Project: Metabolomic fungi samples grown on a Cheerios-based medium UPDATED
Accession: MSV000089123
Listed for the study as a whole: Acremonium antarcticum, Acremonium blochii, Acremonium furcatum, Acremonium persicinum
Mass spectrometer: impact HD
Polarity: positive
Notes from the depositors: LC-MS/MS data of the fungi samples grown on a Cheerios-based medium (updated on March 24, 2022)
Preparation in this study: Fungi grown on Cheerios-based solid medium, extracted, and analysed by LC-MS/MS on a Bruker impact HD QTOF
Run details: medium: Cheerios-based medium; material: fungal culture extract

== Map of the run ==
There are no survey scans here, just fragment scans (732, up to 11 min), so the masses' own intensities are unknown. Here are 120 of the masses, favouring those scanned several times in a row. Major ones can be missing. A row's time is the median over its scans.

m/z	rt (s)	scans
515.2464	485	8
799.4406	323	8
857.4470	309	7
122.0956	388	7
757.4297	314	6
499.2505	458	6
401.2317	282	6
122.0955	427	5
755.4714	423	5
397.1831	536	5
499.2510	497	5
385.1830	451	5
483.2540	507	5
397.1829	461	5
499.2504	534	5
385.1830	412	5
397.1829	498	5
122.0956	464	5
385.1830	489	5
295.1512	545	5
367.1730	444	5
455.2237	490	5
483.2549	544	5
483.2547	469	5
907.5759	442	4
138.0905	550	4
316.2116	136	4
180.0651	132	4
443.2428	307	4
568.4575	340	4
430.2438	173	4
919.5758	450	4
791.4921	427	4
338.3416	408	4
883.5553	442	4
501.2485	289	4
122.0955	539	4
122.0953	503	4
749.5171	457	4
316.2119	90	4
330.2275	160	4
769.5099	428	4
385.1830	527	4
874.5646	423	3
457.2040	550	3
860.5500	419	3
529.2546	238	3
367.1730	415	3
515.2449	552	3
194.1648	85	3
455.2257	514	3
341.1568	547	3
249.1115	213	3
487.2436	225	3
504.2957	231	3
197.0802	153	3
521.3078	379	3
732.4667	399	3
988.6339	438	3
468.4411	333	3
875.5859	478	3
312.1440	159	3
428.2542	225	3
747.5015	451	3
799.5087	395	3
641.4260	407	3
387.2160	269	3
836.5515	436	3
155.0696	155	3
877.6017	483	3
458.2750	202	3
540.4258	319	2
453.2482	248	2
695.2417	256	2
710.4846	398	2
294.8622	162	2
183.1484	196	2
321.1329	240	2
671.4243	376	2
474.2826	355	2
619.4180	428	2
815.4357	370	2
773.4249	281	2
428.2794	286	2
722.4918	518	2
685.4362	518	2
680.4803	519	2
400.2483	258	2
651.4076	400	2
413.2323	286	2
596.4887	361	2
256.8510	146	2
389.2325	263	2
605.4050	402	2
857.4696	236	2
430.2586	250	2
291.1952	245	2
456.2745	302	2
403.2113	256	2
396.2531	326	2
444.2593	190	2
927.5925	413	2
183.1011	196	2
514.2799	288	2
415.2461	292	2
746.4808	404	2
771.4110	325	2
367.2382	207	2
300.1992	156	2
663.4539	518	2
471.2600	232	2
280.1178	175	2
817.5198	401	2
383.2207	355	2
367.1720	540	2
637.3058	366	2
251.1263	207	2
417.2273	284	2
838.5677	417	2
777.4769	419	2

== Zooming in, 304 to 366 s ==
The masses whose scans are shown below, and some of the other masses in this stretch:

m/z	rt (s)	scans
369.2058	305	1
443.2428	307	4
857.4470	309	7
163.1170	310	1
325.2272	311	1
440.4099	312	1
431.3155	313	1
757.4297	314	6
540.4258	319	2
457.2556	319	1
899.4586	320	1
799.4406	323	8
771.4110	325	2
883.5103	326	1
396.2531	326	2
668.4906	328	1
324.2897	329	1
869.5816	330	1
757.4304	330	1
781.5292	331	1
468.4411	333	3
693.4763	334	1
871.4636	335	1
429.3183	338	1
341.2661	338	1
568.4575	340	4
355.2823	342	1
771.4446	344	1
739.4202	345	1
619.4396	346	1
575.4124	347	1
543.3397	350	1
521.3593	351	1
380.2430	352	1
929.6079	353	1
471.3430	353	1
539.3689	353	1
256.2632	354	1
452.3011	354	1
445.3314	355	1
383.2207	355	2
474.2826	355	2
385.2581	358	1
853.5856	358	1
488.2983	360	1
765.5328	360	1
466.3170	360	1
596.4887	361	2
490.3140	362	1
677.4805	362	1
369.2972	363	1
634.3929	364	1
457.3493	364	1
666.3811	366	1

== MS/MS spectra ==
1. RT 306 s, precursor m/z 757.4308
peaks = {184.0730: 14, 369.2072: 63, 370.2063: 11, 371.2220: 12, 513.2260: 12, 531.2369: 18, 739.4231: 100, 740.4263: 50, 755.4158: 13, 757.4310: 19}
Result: Ion C46H61O9+, likely [M+H]+ of C46H60O9; structure open. This scan alone may not settle the call. (p = 0.83).
Peak formulas, by exact mass: 369.2072 = C23H29O4+ | 371.2220 = C23H31O4+ | 513.2260 = C32H33O6+ | 531.2369 = C32H35O7+ | 739.4231 = C46H59O8+ (H2O lost) | 740.4263 = C46H60O8+• | 757.4310 = C46H61O9+ (precursor)

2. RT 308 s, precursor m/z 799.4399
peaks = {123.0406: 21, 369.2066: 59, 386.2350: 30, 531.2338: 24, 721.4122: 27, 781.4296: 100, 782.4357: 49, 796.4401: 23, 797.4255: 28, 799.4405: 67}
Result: Tentative composition C49H59N4O6+. This scan alone may not settle the call. (p = 0.73).
Ranked candidates for C49H58N4O6 [M+H]+: C=Cc1c(C)c2cc3nc(cc4[nH]c(cc5nc(cc1[nH]2)C(C)=C5CCC(=O)O)c(CCC(=O)O)c4C=O)C(C)=C3C(O)CCC=C(C)CCC=C(C)CCC=C(C)C, p=0.22 | C=CC1=C(C)c2cc3[nH]c(cc4nc(cc5[nH]c(cc1n2)c(C)c5CCC(=O)O)C(CCC(=O)O)=C4C=O)c(C)c3C(O)CCC=C(C)CCC=C(C)CCC=C(C)C, p=0.12 | C#CC1=C(C)c2cc3[nH]c(cc4nc(cc5[nH]c(cc1n2)c(C)c5CCC(=O)O)C(CCC(=O)O)=C4CO)c(C)c3C(O)CCC=C(C)CCC=C(C)CCC=C(C)C, p=0.07 | C#CC1=C(C)c2cc3[nH]c(cc4[nH]c(cc5nc(cc1n2)C(C)=C5CCC(=O)O)c(CCC(=O)O)c4CO)c(C)c3C(O)CCC=C(C)CCC=C(C)CCC=C(C)C, p=0.05 | something else, p=0.54
Peak formulas, by exact mass: 386.2350 = C26H30N2O+• | 721.4122 = C47H53N4O3+ (C2H6O3 lost) | 781.4296 = C49H57N4O5+ (H2O lost) | 799.4405 = C49H59N4O6+ (precursor)

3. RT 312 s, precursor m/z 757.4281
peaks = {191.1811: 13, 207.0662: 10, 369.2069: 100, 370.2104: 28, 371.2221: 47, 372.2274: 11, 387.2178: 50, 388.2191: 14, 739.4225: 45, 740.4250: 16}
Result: Ion C46H61O9+, likely [M+H]+ of C46H60O9; structure open. (p = 0.91).
Peak formulas, by exact mass: 207.0662 = C11H11O4+ | 369.2069 = C23H29O4+ | 371.2221 = C23H31O4+ | 387.2178 = C23H31O5+ | 739.4225 = C46H59O8+ (H2O lost)

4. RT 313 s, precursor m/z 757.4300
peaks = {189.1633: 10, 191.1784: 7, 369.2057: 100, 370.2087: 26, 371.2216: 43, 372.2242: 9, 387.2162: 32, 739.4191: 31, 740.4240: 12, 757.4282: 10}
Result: Ion C46H61O9+, likely [M+H]+ of C46H60O9; structure open. (p = 0.92).
Peak formulas, by exact mass: 189.1633 = C14H21+ | 191.1784 = C14H23+ | 369.2057 = C23H29O4+ | 371.2216 = C23H31O4+ | 387.2162 = C23H31O5+ | 739.4191 = C46H59O8+ (H2O lost) | 757.4282 = C46H61O9+ (precursor)

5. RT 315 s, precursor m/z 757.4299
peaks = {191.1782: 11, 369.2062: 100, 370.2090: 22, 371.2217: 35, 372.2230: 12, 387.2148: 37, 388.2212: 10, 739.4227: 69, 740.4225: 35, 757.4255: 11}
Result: Ion C46H61O9+, likely [M+H]+ of C46H60O9; structure open. (p = 0.90).
Peak formulas, by exact mass: 191.1782 = C14H23+ | 369.2062 = C23H29O4+ | 371.2217 = C23H31O4+ | 387.2148 = C23H31O5+ | 388.2212 = C23H32O5+• | 739.4227 = C46H59O8+ (H2O lost) | 740.4225 = C46H60O8+• | 757.4255 = C46H61O9+ (precursor)

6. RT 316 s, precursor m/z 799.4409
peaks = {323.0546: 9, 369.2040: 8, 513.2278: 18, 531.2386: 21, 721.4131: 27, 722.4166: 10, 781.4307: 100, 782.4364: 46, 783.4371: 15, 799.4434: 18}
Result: Ion formula C48H63O10+; adduct and structure open. (p = 0.91).
Peak formulas, by exact mass: 323.0546 = C18H11O6+ | 369.2040 = C23H29O4+ | 513.2278 = C32H33O6+ | 531.2386 = C32H35O7+ | 721.4131 = C46H57O7+ (C2H6O3 lost) | 781.4307 = C48H61O9+ (H2O lost) | 799.4434 = C48H63O10+ (precursor)

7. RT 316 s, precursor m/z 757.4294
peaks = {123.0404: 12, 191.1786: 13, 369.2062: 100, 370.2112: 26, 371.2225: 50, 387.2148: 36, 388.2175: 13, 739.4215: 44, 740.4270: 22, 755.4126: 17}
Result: Ion C46H61O9+, likely [M+H]+ of C46H60O9; structure open. (p = 0.89).
Peak formulas, by exact mass: 191.1786 = C14H23+ | 369.2062 = C23H29O4+ | 371.2225 = C23H31O4+ | 387.2148 = C23H31O5+ | 739.4215 = C46H59O8+ (H2O lost)

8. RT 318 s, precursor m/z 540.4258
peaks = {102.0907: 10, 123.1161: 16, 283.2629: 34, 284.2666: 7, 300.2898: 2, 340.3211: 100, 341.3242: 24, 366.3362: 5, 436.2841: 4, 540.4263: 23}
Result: Ion C31H58NO6+, likely [M+H]+ of C31H57NO6; structure open. (p = 0.81). Likely class: Fatty Acyls.
Ranked candidates for C31H57NO6 [M+H]+: CCCCCCCCCCCCCCCC(=O)OCCN1C(C)(C)CC(OC(=O)CCC(=O)O)CC1(C)C (in silico), p=0.23 | something else, p=0.77
Peak formulas, by exact mass: 102.0907 = C5H12NO+ | 123.1161 = C9H15+ | 283.2629 = C18H35O2+ | 340.3211 = C21H42NO2+ | 366.3362 = C23H44NO2+ (C8H14O4 lost) | 540.4263 = C31H58NO6+ (precursor)

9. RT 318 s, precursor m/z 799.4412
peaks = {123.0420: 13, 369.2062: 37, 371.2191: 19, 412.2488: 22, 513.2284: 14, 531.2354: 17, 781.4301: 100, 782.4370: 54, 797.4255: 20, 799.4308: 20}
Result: Ion C49H59N4O6+, likely [M+H]+ of C49H58N4O6; structure open. (p = 0.79).
Ranked candidates for C49H58N4O6 [M+H]+: C=Cc1c(C)c2cc3nc(cc4[nH]c(cc5nc(cc1[nH]2)C(C)=C5CCC(=O)O)c(CCC(=O)O)c4C=O)C(C)=C3C(O)CCC=C(C)CCC=C(C)CCC=C(C)C, p=0.35 | C=CC1=C(C)c2cc3[nH]c(cc4nc(cc5[nH]c(cc1n2)c(C)c5CCC(=O)O)C(CCC(=O)O)=C4C=O)c(C)c3C(O)CCC=C(C)CCC=C(C)CCC=C(C)C, p=0.20 | C#CC1=C(C)c2cc3[nH]c(cc4nc(cc5[nH]c(cc1n2)c(C)c5CCC(=O)O)C(CCC(=O)O)=C4CO)c(C)c3C(O)CCC=C(C)CCC=C(C)CCC=C(C)C, p=0.11 | C#CC1=C(C)c2cc3[nH]c(cc4[nH]c(cc5nc(cc1n2)C(C)=C5CCC(=O)O)c(CCC(=O)O)c4CO)c(C)c3C(O)CCC=C(C)CCC=C(C)CCC=C(C)C, p=0.08 | something else, p=0.26
Peak formulas, by exact mass: 412.2488 = C25H34NO4+ | 531.2354 = C33H31N4O3+ | 781.4301 = C49H57N4O5+ (H2O lost) | 782.4370 = C49H58N4O5+•

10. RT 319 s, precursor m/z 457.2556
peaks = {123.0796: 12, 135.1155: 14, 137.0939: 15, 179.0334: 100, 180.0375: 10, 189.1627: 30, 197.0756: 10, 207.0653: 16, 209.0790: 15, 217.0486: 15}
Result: No confident match or formula.

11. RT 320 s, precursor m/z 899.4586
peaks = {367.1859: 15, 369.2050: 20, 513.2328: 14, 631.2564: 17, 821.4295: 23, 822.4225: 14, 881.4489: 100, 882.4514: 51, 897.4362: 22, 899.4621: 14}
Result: Ion C52H67O13+, likely [M+H]+ of C52H66O13; structure open. (p = 0.81).
Peak formulas, by exact mass: 369.2050 = C23H29O4+ | 513.2328 = C25H37O11+ | 631.2564 = C36H39O10+ | 821.4295 = C50H61O10+ (C2H6O3 lost) | 881.4489 = C52H65O12+ (H2O lost) | 882.4514 = C52H66O12+• | 899.4621 = C52H67O13+ (precursor)

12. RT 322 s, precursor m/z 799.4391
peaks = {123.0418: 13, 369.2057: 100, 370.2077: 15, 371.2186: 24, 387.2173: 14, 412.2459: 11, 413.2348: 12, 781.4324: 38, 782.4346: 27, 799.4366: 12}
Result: Ion C48H63O10+, likely [M+H]+ of C48H62O10; structure open. (p = 0.86).
Peak formulas, by exact mass: 369.2057 = C23H29O4+ | 371.2186 = C23H31O4+ | 387.2173 = C23H31O5+ | 412.2459 = C22H36O7+• | 413.2348 = C18H37O10+ | 781.4324 = C48H61O9+ (H2O lost) | 782.4346 = C48H62O9+• | 799.4366 = C48H63O10+ (precursor)

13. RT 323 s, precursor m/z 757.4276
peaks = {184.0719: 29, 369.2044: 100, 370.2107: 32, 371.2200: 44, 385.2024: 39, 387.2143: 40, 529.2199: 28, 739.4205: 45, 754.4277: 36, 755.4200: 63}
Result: Ion C46H61O9+, likely [M+H]+ of C46H60O9; structure open. This scan alone may not settle the call. (p = 0.80).
Peak formulas, by exact mass: 369.2044 = C23H29O4+ | 371.2200 = C23H31O4+ | 385.2024 = C23H29O5+ | 387.2143 = C23H31O5+ | 529.2199 = C32H33O7+ | 739.4205 = C46H59O8+ (H2O lost)

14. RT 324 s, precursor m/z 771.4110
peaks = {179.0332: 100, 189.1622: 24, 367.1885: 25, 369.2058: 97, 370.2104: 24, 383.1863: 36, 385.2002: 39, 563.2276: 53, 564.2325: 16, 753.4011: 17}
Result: Neutral losses: H2O to 753.4011.

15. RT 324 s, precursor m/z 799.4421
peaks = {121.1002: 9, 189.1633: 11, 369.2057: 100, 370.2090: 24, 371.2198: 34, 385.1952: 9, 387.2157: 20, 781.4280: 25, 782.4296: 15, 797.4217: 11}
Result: Ion C48H63O10+, likely [M+H]+ of C48H62O10; structure open. (p = 0.87).
Peak formulas, by exact mass: 121.1002 = C9H13+ | 189.1633 = C14H21+ | 369.2057 = C23H29O4+ | 371.2198 = C23H31O4+ | 385.1952 = C30H25+ | 387.2157 = C23H31O5+ | 781.4280 = C48H61O9+ (H2O lost)

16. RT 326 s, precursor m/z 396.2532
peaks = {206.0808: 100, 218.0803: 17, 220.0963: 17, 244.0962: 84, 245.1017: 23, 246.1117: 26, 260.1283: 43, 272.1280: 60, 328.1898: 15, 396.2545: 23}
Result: Ion C25H34NO3+, likely [M+H]+ of C25H33NO3; structure open. (p = 0.97).
Peak formulas, by exact mass: 206.0808 = C11H12NO3+ (C14H22 lost) | 218.0803 = C12H12NO3+ (C13H22 lost) | 220.0963 = C12H14NO3+ (C13H20 lost) | 244.0962 = C14H14NO3+ (C11H20 lost) | 246.1117 = C14H16NO3+ (C11H18 lost) | 260.1283 = C15H18NO3+ (C10H16 lost) | 272.1280 = C16H18NO3+ (C9H16 lost) | 328.1898 = C20H26NO3+ (C5H8 lost) | 396.2545 = C25H34NO3+ (precursor)

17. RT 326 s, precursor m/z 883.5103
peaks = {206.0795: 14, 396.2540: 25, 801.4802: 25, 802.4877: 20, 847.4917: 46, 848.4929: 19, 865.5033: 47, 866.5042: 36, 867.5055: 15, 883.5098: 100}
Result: Unknown.

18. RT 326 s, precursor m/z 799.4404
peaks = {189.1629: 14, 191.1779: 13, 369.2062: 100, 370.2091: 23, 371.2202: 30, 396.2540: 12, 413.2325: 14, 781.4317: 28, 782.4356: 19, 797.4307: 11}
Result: Ion C48H63O10+, likely [M+H]+ of C48H62O10; structure open. (p = 0.87).
Peak formulas, by exact mass: 189.1629 = C14H21+ | 191.1779 = C14H23+ | 369.2062 = C23H29O4+ | 371.2202 = C23H31O4+ | 413.2325 = C25H33O5+ | 781.4317 = C48H61O9+ (H2O lost) | 782.4356 = C48H62O9+•

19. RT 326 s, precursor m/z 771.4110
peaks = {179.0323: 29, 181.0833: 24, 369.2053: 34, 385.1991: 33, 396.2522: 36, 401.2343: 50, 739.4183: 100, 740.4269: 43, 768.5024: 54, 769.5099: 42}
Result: No annotation.

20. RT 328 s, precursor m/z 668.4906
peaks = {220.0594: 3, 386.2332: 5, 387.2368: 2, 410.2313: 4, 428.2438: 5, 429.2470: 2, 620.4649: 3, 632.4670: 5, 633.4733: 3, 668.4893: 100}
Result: Neutral losses: 2 H2O to 632.4670.

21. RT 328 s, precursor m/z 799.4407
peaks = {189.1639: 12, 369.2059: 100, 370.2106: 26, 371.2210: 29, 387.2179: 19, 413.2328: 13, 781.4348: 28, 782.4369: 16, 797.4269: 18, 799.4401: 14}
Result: Ion C48H63O10+, likely [M+H]+ of C48H62O10; structure open. (p = 0.87).
Peak formulas, by exact mass: 189.1639 = C14H21+ | 369.2059 = C23H29O4+ | 371.2210 = C23H31O4+ | 387.2179 = C23H31O5+ | 413.2328 = C25H33O5+ | 782.4369 = C48H62O9+• | 799.4401 = C48H63O10+ (precursor)

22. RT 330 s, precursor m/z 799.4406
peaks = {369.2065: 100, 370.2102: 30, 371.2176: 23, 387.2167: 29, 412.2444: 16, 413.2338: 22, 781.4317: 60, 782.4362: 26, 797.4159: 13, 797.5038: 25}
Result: Ion C48H63O10+, likely [M+H]+ of C48H62O10; structure open. (p = 0.86).
Peak formulas, by exact mass: 369.2065 = C23H29O4+ | 387.2167 = C23H31O5+ | 412.2444 = C22H36O7+• | 781.4317 = C48H61O9+ (H2O lost)

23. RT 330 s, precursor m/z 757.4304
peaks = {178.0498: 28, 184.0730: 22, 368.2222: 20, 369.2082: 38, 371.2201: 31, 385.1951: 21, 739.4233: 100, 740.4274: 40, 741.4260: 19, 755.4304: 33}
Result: Candidate ion formulas, none certain: C34H65N2O16+ 0.08.

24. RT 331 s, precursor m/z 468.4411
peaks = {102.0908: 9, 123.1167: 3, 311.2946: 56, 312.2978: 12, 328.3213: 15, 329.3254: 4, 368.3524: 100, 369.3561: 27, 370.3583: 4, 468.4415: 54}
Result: Tentatively CCCCCCCCCCCCCCCCCC(=O)OCCN1C(C)(C)CC(O)CC1(C)C or a related isomer (C29H57NO3, [M+H]+). (p = 0.63). Likely class: Fatty Acyls.
Peak formulas, by exact mass: 102.0908 = C5H12NO+ | 311.2946 = C20H39O2+ (C9H19NO lost) | 328.3213 = C20H42NO2+ (C9H16O lost) | 368.3524 = C23H46NO2+ (C6H12O lost) | 468.4415 = C29H58NO3+ (precursor)

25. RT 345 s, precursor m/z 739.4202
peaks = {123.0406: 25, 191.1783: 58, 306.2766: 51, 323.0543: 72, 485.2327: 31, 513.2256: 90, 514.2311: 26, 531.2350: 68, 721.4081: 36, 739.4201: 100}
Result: Neutral losses: H2O to 721.4081.

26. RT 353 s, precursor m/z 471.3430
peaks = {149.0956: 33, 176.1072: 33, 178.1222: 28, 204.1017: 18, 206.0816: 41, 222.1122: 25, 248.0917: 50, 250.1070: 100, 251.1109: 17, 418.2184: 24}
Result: Tentative composition C25H47N2O6+. Another ion of the same compound would help confirm this. (p = 0.57).
Peak formulas, by exact mass: 149.0956 = C10H13O+ | 176.1072 = C11H14NO+ | 178.1222 = C11H16NO+ | 204.1017 = C12H14NO2+ | 206.0816 = C11H12NO3+ | 222.1122 = C12H16NO3+ | 248.0917 = C13H14NO4+ | 250.1070 = C13H16NO4+

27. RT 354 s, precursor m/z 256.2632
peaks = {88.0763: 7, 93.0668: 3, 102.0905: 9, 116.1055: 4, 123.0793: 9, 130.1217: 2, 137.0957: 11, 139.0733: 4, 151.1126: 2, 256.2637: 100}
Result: Ion C16H34NO+, likely [M+H]+ of C16H33NO; structure open.

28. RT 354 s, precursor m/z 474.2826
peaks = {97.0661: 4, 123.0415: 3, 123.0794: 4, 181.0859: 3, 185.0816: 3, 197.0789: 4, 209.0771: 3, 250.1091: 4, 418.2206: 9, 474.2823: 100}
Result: Neutral losses: C4H8 to 418.2206.

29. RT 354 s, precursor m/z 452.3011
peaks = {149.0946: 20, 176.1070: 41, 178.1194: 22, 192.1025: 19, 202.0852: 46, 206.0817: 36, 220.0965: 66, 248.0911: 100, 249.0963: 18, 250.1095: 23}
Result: Tentative composition C25H42NO6+. (p = 0.69).
Peak formulas, by exact mass: 149.0946 = C10H13O+ | 176.1070 = C11H14NO+ | 192.1025 = C11H14NO2+ | 202.0852 = C12H12NO2+ | 206.0817 = C11H12NO3+ | 220.0965 = C12H14NO3+ | 248.0911 = C13H14NO4+

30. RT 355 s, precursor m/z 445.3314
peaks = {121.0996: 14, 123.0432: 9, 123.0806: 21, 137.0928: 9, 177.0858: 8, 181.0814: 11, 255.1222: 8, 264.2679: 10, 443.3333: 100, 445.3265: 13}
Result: Tentative composition C28H45O4+. Much of the strong signal is not assigned to this ion.

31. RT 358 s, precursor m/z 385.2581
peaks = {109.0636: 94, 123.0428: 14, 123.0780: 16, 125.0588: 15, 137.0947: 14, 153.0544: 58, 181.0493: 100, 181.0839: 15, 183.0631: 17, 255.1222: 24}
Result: Ion C21H37O6+, likely [M+H]+ of C21H36O6; structure open. (p = 0.89).
Ranked candidates for C21H36O6 [M+H]+: tributyl cyclohexane-1,2,3-tricarboxylate, CCCCOC(=O)C1CCCC(C(=O)OCCCC)C1C(=O)OCCCC, p=0.11 | tributyl cyclohexane-1,2,4-tricarboxylate, CCCCOC(=O)C1CCC(C(=O)OCCCC)C(C(=O)OCCCC)C1, p=0.07 | tributyl cyclohexane-1,3,5-tricarboxylate, CCCCOC(=O)C1CC(C(=O)OCCCC)CC(C(=O)OCCCC)C1, p=0.04 | tris(2-methylpropyl) cyclohexane-1,2,3-tricarboxylate, CC(C)COC(=O)C1CCCC(C(=O)OCC(C)C)C1C(=O)OCC(C)C, p=0.03 | something else, p=0.75
Peak formulas, by exact mass: 109.0636 = C7H9O+ | 125.0588 = C7H9O2+ | 137.0947 = C9H13O+ | 153.0544 = C8H9O3+ | 181.0493 = C9H9O4+ | 255.1222 = C13H19O5+ (C8H18O lost)

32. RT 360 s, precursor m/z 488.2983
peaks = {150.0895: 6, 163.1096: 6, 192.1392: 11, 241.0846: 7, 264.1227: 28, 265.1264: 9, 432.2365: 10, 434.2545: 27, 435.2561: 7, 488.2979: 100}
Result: Tentative composition C26H43NNaO6+. This scan alone may not settle the call. (p = 0.83).
Peak formulas, by exact mass: 150.0895 = C7H13NNaO+ | 163.1096 = C9H16NaO+ | 264.1227 = C14H18NO4+ | 432.2365 = C22H35NNaO6+ (C4H8 lost) | 488.2979 = C26H43NNaO6+ (precursor)

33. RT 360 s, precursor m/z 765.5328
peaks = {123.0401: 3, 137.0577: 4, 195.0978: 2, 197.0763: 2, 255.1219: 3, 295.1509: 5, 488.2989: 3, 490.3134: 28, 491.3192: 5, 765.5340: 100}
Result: Unassigned.

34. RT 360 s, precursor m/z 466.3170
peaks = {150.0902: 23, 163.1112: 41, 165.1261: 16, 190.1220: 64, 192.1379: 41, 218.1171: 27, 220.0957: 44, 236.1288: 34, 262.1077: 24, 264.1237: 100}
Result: Tentative composition C26H44NO6+. This scan alone may not settle the call. (p = 0.80).
Peak formulas, by exact mass: 150.0902 = C9H12NO+ | 163.1112 = C11H15O+ | 165.1261 = C11H17O+ | 190.1220 = C12H16NO+ | 192.1379 = C12H18NO+ | 218.1171 = C13H16NO2+ | 220.0957 = C12H14NO3+ | 236.1288 = C13H18NO3+ | 264.1237 = C14H18NO4+

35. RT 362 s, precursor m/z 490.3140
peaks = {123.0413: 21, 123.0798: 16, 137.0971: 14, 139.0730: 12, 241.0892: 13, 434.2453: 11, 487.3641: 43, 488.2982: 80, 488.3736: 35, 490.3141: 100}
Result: Unknown.

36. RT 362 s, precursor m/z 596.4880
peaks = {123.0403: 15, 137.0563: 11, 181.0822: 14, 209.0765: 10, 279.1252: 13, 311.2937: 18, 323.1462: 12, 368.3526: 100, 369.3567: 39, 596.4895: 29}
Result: Tentative composition C35H66NO6+. This scan alone may not settle the call. (p = 0.89).
Peak formulas, by exact mass: 311.2937 = C20H39O2+ | 368.3526 = C23H46NO2+ | 596.4895 = C35H66NO6+ (precursor)

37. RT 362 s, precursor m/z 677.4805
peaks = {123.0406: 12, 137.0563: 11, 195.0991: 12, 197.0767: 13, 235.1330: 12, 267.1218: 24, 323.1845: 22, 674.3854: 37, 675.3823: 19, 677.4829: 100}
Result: No confident match or formula.

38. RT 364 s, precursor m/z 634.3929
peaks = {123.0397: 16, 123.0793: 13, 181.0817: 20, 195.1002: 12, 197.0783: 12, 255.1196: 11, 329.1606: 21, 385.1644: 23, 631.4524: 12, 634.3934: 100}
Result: Unassigned.

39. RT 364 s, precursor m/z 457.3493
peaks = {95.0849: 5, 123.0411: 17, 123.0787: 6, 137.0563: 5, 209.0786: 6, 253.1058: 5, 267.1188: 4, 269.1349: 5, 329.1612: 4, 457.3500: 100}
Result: Small ions: 95.0849 C7H11+.

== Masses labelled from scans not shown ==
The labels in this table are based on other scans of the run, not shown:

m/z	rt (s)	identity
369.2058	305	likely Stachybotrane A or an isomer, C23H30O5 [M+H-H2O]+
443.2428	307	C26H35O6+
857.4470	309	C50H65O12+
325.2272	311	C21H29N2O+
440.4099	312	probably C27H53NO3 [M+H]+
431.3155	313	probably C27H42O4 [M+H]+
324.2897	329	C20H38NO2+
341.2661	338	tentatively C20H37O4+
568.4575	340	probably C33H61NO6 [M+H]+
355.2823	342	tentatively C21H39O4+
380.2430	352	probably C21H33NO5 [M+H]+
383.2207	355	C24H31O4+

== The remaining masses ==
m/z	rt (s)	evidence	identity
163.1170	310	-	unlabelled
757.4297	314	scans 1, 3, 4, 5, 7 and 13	probably C46H60O9 [M+H]+
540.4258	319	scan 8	probably C31H57NO6 [M+H]+
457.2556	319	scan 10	unlabelled
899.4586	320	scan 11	probably C52H66O13 [M+H]+
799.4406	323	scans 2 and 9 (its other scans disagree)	probably C49H58N4O6 [M+H]+
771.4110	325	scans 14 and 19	unlabelled
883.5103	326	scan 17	unlabelled
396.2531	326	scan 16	probably C25H33NO3 [M+H]+
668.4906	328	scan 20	unlabelled
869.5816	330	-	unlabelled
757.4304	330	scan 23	unlabelled
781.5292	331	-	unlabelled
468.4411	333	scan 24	tentatively CCCCCCCCCCCCCCCCCC(=O)OCCN1C(C)(C)CC(O)CC1(C)C or an isomer, C29H57NO3 [M+H]+, usually a lab contaminant
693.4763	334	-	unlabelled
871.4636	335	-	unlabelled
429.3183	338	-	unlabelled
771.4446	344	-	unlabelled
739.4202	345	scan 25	unlabelled
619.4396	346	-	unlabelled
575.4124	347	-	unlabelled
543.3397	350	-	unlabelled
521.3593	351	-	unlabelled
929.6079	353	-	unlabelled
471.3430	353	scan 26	tentatively C25H47N2O6+
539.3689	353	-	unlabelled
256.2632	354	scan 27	probably C16H33NO [M+H]+
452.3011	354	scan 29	tentatively C25H42NO6+
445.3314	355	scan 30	tentatively C28H45O4+ (the spectrum may be mixed)
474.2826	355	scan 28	unlabelled
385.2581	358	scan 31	probably C21H36O6 [M+H]+
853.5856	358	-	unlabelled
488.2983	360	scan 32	tentatively C26H43NNaO6+
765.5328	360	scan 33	unlabelled
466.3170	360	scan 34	tentatively C26H44NO6+
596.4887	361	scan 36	tentatively C35H66NO6+
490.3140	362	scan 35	unlabelled
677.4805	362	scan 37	unlabelled
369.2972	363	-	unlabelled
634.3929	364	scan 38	unlabelled
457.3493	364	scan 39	unlabelled
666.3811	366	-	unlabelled